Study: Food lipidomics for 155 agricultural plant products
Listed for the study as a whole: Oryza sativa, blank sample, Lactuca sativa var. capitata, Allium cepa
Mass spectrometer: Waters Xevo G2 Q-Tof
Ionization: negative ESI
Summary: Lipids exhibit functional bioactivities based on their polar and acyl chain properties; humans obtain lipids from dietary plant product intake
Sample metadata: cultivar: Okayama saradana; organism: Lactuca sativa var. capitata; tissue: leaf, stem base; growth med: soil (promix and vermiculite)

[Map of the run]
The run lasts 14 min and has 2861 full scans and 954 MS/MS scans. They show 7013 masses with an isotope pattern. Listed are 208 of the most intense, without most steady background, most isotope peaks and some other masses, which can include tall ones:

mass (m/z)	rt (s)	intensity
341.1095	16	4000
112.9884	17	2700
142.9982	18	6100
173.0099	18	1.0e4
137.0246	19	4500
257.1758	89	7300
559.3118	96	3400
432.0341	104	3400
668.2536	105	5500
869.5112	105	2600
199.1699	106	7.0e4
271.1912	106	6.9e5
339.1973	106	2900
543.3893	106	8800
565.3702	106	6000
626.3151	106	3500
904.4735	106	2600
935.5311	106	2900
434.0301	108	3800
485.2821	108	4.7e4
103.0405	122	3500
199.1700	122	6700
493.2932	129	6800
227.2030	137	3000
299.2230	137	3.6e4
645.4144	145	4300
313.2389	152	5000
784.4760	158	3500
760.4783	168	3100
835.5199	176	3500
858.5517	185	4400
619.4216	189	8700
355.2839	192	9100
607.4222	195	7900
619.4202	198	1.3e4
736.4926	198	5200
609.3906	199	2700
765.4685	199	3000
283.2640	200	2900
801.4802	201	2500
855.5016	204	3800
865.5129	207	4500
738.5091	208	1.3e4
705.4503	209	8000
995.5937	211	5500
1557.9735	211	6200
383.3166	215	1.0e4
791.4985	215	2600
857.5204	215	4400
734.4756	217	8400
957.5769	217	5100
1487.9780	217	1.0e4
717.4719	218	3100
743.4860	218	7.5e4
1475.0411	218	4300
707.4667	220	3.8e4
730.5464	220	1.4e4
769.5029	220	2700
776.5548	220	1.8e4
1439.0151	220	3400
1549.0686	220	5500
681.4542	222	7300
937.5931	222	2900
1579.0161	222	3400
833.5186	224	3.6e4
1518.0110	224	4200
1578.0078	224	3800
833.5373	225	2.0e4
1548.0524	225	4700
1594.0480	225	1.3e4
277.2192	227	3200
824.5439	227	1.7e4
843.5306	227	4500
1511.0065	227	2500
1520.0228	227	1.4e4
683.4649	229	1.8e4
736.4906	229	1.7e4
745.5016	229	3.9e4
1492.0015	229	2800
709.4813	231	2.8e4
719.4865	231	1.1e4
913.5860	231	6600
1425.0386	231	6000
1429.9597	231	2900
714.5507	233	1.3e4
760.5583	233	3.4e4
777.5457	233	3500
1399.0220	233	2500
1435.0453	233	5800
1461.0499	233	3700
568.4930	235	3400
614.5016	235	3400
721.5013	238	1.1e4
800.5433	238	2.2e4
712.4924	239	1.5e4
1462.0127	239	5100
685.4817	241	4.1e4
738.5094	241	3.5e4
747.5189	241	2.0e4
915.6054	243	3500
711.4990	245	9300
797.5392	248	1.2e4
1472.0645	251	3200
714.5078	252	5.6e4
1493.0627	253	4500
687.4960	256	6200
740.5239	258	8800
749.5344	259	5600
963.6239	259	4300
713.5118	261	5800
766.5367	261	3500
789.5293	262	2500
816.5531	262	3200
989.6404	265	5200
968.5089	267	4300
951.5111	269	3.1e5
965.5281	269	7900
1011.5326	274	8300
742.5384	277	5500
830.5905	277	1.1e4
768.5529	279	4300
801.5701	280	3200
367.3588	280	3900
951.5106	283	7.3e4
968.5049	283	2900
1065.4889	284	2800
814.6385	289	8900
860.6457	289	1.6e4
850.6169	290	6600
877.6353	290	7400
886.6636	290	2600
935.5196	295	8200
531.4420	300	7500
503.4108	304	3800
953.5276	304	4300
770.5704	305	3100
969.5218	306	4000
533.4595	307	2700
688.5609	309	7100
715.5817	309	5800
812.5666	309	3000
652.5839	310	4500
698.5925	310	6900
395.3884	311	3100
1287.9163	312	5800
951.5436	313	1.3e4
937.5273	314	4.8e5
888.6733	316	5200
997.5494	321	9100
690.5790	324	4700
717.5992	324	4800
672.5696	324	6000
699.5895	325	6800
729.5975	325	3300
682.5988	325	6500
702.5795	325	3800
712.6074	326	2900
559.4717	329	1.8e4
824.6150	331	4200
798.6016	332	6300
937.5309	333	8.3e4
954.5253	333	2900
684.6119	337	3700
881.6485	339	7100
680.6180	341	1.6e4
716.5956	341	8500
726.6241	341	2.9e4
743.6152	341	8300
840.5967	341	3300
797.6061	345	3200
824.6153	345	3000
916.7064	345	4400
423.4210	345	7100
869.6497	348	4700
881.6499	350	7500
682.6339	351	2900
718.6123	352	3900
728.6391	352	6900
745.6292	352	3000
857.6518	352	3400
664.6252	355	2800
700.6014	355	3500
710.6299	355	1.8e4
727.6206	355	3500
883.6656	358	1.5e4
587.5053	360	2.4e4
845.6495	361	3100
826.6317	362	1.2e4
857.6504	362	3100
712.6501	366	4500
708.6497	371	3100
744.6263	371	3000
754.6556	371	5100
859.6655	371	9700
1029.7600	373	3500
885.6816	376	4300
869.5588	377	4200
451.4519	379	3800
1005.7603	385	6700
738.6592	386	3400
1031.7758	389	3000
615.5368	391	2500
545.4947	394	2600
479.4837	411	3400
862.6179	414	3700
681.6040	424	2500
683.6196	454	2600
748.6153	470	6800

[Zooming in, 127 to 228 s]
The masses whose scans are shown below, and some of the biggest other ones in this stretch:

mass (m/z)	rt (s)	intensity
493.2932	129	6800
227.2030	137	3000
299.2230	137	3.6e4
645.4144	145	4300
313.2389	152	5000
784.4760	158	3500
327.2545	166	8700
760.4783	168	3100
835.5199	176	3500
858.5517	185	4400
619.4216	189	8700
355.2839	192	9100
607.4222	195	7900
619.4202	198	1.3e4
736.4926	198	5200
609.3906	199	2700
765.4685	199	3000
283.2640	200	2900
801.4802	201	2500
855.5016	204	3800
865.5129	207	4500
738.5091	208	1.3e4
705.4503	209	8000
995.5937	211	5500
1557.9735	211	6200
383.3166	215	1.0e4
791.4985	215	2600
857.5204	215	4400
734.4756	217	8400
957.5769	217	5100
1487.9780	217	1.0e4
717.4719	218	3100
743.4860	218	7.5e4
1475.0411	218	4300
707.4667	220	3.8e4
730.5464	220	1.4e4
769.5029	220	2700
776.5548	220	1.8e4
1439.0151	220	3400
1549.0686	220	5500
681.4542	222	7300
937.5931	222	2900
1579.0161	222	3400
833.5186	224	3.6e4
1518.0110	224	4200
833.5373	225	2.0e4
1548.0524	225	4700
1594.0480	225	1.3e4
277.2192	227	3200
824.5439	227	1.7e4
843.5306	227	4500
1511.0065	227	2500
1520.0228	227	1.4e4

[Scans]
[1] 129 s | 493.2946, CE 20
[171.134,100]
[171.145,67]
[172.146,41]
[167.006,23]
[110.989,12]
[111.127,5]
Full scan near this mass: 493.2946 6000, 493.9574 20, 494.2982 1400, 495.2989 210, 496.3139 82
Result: Tentative composition C24H46O8P-. Some main peaks are unassigned, so the spectrum may be mixed.

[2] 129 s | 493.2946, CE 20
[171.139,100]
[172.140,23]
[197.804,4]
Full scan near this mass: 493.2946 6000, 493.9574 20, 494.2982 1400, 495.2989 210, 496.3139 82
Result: [M-H]- of C24H47O8P; best candidate, uncertain: CCCCCCCCCC(=O)OCC(COP(=O)(O)OC)OC(=O)CCCCCCCCC. Likely class: Glycerophospholipids.
Fragment ions:
  171.139 = C10H19O2-
Candidates for C24H47O8P [M-H]-, with the chance of each:
  CCCCCCCCCC(=O)OCC(COP(=O)(O)OC)OC(=O)CCCCCCCCC, p=0.55
  CCCCCCCCCC(=O)OCC(COP(=O)(O)OCC)OC(=O)CCCCCCCC, p=0.03
  something else, p=0.42

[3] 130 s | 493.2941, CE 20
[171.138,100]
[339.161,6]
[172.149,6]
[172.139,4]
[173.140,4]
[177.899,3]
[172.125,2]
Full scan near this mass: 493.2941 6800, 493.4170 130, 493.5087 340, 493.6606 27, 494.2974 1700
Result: [M-H]- of C24H47O8P; best candidate, uncertain: CCCCCCCCCC(=O)OCC(COP(=O)(O)OC)OC(=O)CCCCCCCCC. Likely class: Glycerophospholipids.
Fragment ions:
  171.138 = C10H19O2-
Candidates for C24H47O8P [M-H]-, with the chance of each:
  CCCCCCCCCC(=O)OCC(COP(=O)(O)OC)OC(=O)CCCCCCCCC, p=0.55
  CCCCCCCCCC(=O)OCC(COP(=O)(O)OCC)OC(=O)CCCCCCCC, p=0.03
  something else, p=0.42

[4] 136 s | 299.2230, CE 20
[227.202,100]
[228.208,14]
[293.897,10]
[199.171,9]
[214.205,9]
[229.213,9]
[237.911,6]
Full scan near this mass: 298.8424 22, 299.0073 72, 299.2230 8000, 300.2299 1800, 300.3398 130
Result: Likely formula C17H32O4 ([M-H]-, ion C17H31O4-).
Fragment ions:
  227.202 = C14H27O2- loss of C3H4O2
  199.171 = C12H23O2- loss of C5H8O2
Candidates for C17H32O4 [M-H]-, with the chance of each:
  3-tetradecanoyloxypropanoic acid, CCCCCCCCCCCCCC(=O)OCCC(=O)O, p=0.13
  2-tetradecanoyloxypropanoic acid, CCCCCCCCCCCCCC(=O)OC(C)C(=O)O, p=0.05
  something else, p=0.82

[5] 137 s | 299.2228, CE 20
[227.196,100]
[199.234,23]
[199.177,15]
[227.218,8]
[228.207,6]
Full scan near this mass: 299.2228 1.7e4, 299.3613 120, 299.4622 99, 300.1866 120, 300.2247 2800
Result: Likely formula C17H32O4 ([M-H]-, ion C17H31O4-). Some main peaks are unassigned, so the spectrum may be mixed.

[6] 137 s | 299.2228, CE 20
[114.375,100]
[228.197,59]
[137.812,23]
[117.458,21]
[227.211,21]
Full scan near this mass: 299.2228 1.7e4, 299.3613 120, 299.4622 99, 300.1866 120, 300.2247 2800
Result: Tentative composition C17H31O4-. A better scan would help confirm this. Some main peaks are unassigned, so the spectrum may be mixed.

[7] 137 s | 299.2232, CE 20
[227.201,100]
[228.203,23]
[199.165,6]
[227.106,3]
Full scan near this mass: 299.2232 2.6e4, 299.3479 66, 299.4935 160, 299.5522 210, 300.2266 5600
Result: Tentative composition C17H31O4-.
Fragment ions:
  227.201 = C14H27O2- loss of C3H4O2

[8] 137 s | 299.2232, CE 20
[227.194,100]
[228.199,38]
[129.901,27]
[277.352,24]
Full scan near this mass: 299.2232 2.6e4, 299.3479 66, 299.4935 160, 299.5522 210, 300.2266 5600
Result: Tentative composition C17H31O4-. A better scan would help confirm this. Some main peaks are unassigned, so the spectrum may be mixed.

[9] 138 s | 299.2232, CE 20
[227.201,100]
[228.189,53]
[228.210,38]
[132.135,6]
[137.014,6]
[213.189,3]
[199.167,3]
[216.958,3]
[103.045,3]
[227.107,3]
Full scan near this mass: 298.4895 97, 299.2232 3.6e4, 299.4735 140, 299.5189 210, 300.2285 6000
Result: Tentative composition C17H31O4-.
Fragment ions:
  227.201 = C14H27O2- loss of C3H4O2
Candidates for C17H32O4 [M-H]-, with the chance of each:
  3-tetradecanoyloxypropanoic acid, CCCCCCCCCCCCCC(=O)OCCC(=O)O, p=0.09
  2-tetradecanoyloxypropanoic acid, CCCCCCCCCCCCCC(=O)OC(C)C(=O)O, p=0.04
  something else, p=0.87

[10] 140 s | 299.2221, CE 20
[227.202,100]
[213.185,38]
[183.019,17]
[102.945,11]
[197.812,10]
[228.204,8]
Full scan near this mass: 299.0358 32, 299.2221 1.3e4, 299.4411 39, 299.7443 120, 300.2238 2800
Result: Likely formula C17H32O4 ([M-H]-, ion C17H31O4-).
Fragment ions:
  227.202 = C14H27O2- loss of C3H4O2
  213.185 = C13H25O2- loss of C4H6O2

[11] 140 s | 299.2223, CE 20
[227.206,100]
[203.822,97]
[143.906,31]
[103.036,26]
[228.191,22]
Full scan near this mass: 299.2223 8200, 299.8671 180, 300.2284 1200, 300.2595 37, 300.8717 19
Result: Tentative composition C17H31O4-. Some main peaks are unassigned, so the spectrum may be mixed.

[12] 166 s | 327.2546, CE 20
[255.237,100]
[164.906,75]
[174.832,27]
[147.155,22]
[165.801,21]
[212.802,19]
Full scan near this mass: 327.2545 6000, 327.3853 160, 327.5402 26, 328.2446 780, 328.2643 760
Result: Tentative composition C19H35O4-. Some main peaks are unassigned, so the spectrum may be mixed.

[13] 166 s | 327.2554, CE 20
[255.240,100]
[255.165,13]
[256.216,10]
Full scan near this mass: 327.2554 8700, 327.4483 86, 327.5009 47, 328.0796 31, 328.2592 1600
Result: Tentative composition C19H35O4-. A better scan would help confirm this. Some main peaks are unassigned, so the spectrum may be mixed.

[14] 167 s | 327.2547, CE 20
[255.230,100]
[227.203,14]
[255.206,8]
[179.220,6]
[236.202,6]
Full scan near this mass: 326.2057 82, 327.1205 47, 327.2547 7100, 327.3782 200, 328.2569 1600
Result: Likely formula C19H36O4 ([M-H]-, ion C19H35O4-).
Fragment ions:
  255.230 = C16H31O2- loss of C3H4O2
  227.203 = C14H27O2- loss of C5H8O2

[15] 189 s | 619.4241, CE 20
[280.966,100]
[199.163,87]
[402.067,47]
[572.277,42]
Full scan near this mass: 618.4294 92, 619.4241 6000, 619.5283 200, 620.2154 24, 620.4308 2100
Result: The ion is C36H59O8-. A better scan would help confirm this. Some main peaks are unassigned, so the spectrum may be mixed.

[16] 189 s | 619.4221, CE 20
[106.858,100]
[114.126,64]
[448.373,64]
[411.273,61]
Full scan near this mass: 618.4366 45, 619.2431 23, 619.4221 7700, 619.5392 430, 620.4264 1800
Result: Tentative composition C36H59O8-. Some main peaks are unassigned, so the spectrum may be mixed.

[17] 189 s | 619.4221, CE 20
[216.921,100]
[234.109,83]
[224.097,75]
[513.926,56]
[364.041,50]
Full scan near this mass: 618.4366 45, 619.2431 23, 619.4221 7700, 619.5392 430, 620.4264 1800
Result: Tentative composition C36H59O8-. A better scan would help confirm this. Some main peaks are unassigned, so the spectrum may be mixed.

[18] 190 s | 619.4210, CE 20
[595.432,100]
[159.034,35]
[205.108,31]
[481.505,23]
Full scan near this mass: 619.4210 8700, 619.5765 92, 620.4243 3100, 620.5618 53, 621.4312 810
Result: Tentative composition C36H59O8-. A better scan would help confirm this. Some main peaks are unassigned, so the spectrum may be mixed.

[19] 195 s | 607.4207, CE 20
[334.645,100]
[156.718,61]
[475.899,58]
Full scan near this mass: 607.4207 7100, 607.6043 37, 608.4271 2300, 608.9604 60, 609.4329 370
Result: Tentative composition C35H59O8-. A better scan would help confirm this. Some main peaks are unassigned, so the spectrum may be mixed.

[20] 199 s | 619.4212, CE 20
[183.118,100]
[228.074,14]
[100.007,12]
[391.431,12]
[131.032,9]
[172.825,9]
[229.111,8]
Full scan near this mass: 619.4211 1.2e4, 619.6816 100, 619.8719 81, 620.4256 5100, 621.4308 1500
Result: Tentative composition C36H59O8-. A better scan would help confirm this.
Fragment ions:
  391.431 = C28H55-
  183.118 = C14H15-
Candidates for C35H58O6 [M+HCOO]-, with the chance of each:
  alpha-Spinasterol glucoside, CCC(C=CC(C)C1CCC2C3=CCC4CC(OC5OC(CO)C(O)C(O)C5O)CCC4(C)C3CCC21C)C(C)C, p=0.27
  something else, p=0.73

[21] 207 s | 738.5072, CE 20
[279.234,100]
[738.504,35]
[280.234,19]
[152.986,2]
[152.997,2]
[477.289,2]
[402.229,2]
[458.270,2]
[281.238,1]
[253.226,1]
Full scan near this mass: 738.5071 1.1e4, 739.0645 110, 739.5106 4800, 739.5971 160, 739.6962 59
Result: Likely formula C41H74NO8P ([M-H]-, ion C41H73NO8P-). Likely class: Glycerophospholipids.
Fragment ions:
  738.504 = C41H73NO8P- (precursor)
  279.234 = C18H31O2-

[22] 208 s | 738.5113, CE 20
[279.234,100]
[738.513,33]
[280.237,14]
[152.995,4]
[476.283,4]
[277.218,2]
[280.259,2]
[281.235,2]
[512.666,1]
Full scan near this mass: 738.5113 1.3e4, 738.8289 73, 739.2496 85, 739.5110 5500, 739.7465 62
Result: Likely formula C41H74NO8P ([M-H]-, ion C41H73NO8P-). Likely class: Glycerophospholipids.
Fragment ions:
  738.513 = C41H73NO8P- (precursor)
  279.234 = C18H31O2-

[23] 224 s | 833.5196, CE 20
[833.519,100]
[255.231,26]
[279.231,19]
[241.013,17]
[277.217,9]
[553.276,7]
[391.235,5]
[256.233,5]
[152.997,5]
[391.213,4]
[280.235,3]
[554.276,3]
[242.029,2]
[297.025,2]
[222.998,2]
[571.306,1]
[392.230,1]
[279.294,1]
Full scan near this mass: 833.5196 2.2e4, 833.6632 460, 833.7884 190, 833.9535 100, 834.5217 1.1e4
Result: Fragments are those of a phosphatidylinositol. Mass fits PI 16:0_18:2, C43H79O13P, as [M-H]-.
Fragment ions:
  833.519 = C43H78O13P- (precursor)
  571.306 = C29H48O9P-
  553.276 = C25H46O11P-
  391.235 = C19H35O8-
  279.231 = C18H31O2-
  277.217 = C18H29O2-
  255.231 = C16H31O2-
  152.997 = C3H6O5P-

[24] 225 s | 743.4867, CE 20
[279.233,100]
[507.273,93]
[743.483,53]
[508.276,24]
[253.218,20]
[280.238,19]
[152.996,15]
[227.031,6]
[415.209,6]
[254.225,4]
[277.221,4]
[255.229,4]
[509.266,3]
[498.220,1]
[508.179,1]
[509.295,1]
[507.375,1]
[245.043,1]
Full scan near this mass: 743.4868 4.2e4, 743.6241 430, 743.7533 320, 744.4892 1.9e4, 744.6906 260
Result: The fragments point to phosphatidylglycerol (or its isomer BMP): PG 16:1_18:2, C40H73O10P, [M-H]-.
Fragment ions:
  743.483 = C40H72O10P- (precursor)
  507.273 = C24H44O9P-
  415.209 = C17H36O9P-
  279.233 = C18H31O2-
  253.218 = C16H29O2-
  227.031 = C6H12O7P-
  152.996 = C3H6O5P-

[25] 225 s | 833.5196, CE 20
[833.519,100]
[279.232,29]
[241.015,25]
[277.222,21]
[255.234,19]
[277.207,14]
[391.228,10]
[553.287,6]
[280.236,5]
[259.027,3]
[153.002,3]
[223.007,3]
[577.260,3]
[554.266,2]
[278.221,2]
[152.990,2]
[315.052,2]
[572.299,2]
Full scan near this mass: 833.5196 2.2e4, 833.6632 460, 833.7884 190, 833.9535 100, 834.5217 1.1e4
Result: Likely formula C43H79O13P ([M-H]-, ion C43H78O13P-). Likely class: Glycerophospholipids.
Fragment ions:
  833.519 = C43H78O13P- (precursor)
  315.052 = C16H11O7-
  279.232 = C18H31O2-
  259.027 = C13H7O6-
  255.234 = C16H31O2-
  223.007 = C6H7O9-

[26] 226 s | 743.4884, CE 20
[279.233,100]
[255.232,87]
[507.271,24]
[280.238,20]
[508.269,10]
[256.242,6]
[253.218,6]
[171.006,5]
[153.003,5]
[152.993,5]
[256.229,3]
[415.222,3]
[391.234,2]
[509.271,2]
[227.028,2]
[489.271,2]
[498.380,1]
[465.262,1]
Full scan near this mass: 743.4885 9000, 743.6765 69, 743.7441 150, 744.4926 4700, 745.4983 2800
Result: Likely formula C40H73O10P ([M-H]-, ion C40H72O10P-). Likely class: Glycerophospholipids.
Fragment ions:
  507.271 = C24H44O9P-
  279.233 = C18H31O2-
  255.232 = C16H31O2-
  253.218 = C16H29O2-
  171.006 = C3H8O6P-

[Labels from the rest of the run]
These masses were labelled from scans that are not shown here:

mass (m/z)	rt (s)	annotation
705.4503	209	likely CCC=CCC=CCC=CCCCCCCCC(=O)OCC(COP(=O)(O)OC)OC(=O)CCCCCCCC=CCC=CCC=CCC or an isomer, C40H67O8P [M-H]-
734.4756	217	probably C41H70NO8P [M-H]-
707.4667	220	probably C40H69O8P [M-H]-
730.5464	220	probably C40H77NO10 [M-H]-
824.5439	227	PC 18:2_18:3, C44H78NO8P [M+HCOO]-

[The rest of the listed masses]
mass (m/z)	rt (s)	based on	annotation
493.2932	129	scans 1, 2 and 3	tentatively CCCCCCCCCC(=O)OCC(COP(=O)(O)OC)OC(=O)CCCCCCCCC, C24H47O8P [M-H]-
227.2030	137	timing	probably an in-source fragment of the molecule that gives 299.2230 (C17H32O4)
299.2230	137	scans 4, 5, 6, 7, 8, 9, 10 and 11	probably C17H32O4 [M-H]-
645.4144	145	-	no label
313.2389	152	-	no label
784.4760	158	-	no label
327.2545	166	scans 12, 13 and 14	probably C19H36O4 [M-H]-
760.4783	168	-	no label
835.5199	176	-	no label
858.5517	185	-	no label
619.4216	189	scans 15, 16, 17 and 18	probably C36H59O8- (the spectrum may be mixed)
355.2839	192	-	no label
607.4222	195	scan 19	tentatively C35H59O8- (the spectrum may be mixed)
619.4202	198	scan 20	tentatively C36H59O8-
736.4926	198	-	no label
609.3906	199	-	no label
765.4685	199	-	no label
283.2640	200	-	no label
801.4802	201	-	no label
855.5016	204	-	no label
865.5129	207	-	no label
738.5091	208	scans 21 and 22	probably C41H74NO8P [M-H]-
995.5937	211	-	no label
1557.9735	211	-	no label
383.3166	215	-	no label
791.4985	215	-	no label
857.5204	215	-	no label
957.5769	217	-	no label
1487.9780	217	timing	probably [2M-H]- of the molecule that gives 743.4860 (PG 16:1_18:2 or its isomer BMP)
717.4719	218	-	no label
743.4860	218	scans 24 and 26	PG 16:1_18:2 or its isomer BMP, C40H73O10P [M-H]-
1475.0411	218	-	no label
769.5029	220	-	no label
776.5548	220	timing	probably [M+HCOO]- of the molecule that gives 730.5464 (C40H77NO10)
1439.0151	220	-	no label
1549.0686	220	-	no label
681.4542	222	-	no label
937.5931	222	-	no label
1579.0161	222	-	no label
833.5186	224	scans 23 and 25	PI 16:0_18:2, C43H79O13P [M-H]-
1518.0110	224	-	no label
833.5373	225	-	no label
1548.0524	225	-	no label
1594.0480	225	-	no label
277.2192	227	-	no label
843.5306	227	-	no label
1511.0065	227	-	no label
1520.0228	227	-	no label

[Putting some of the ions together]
- At 137 s, 2 masses probably come from one molecule, C17H32O4: 299.2230 [M-H]- and 227.2030 fragment.
- At 218 s, 2 masses probably come from one molecule, PG 16:1_18:2 or its isomer BMP (C40H73O10P): 743.4860 [M-H]- and 1487.9780 [2M-H]-.
- At 220 s, 2 masses probably come from one molecule, C40H77NO10: 730.5464 [M-H]- and 776.5548 [M+HCOO]-.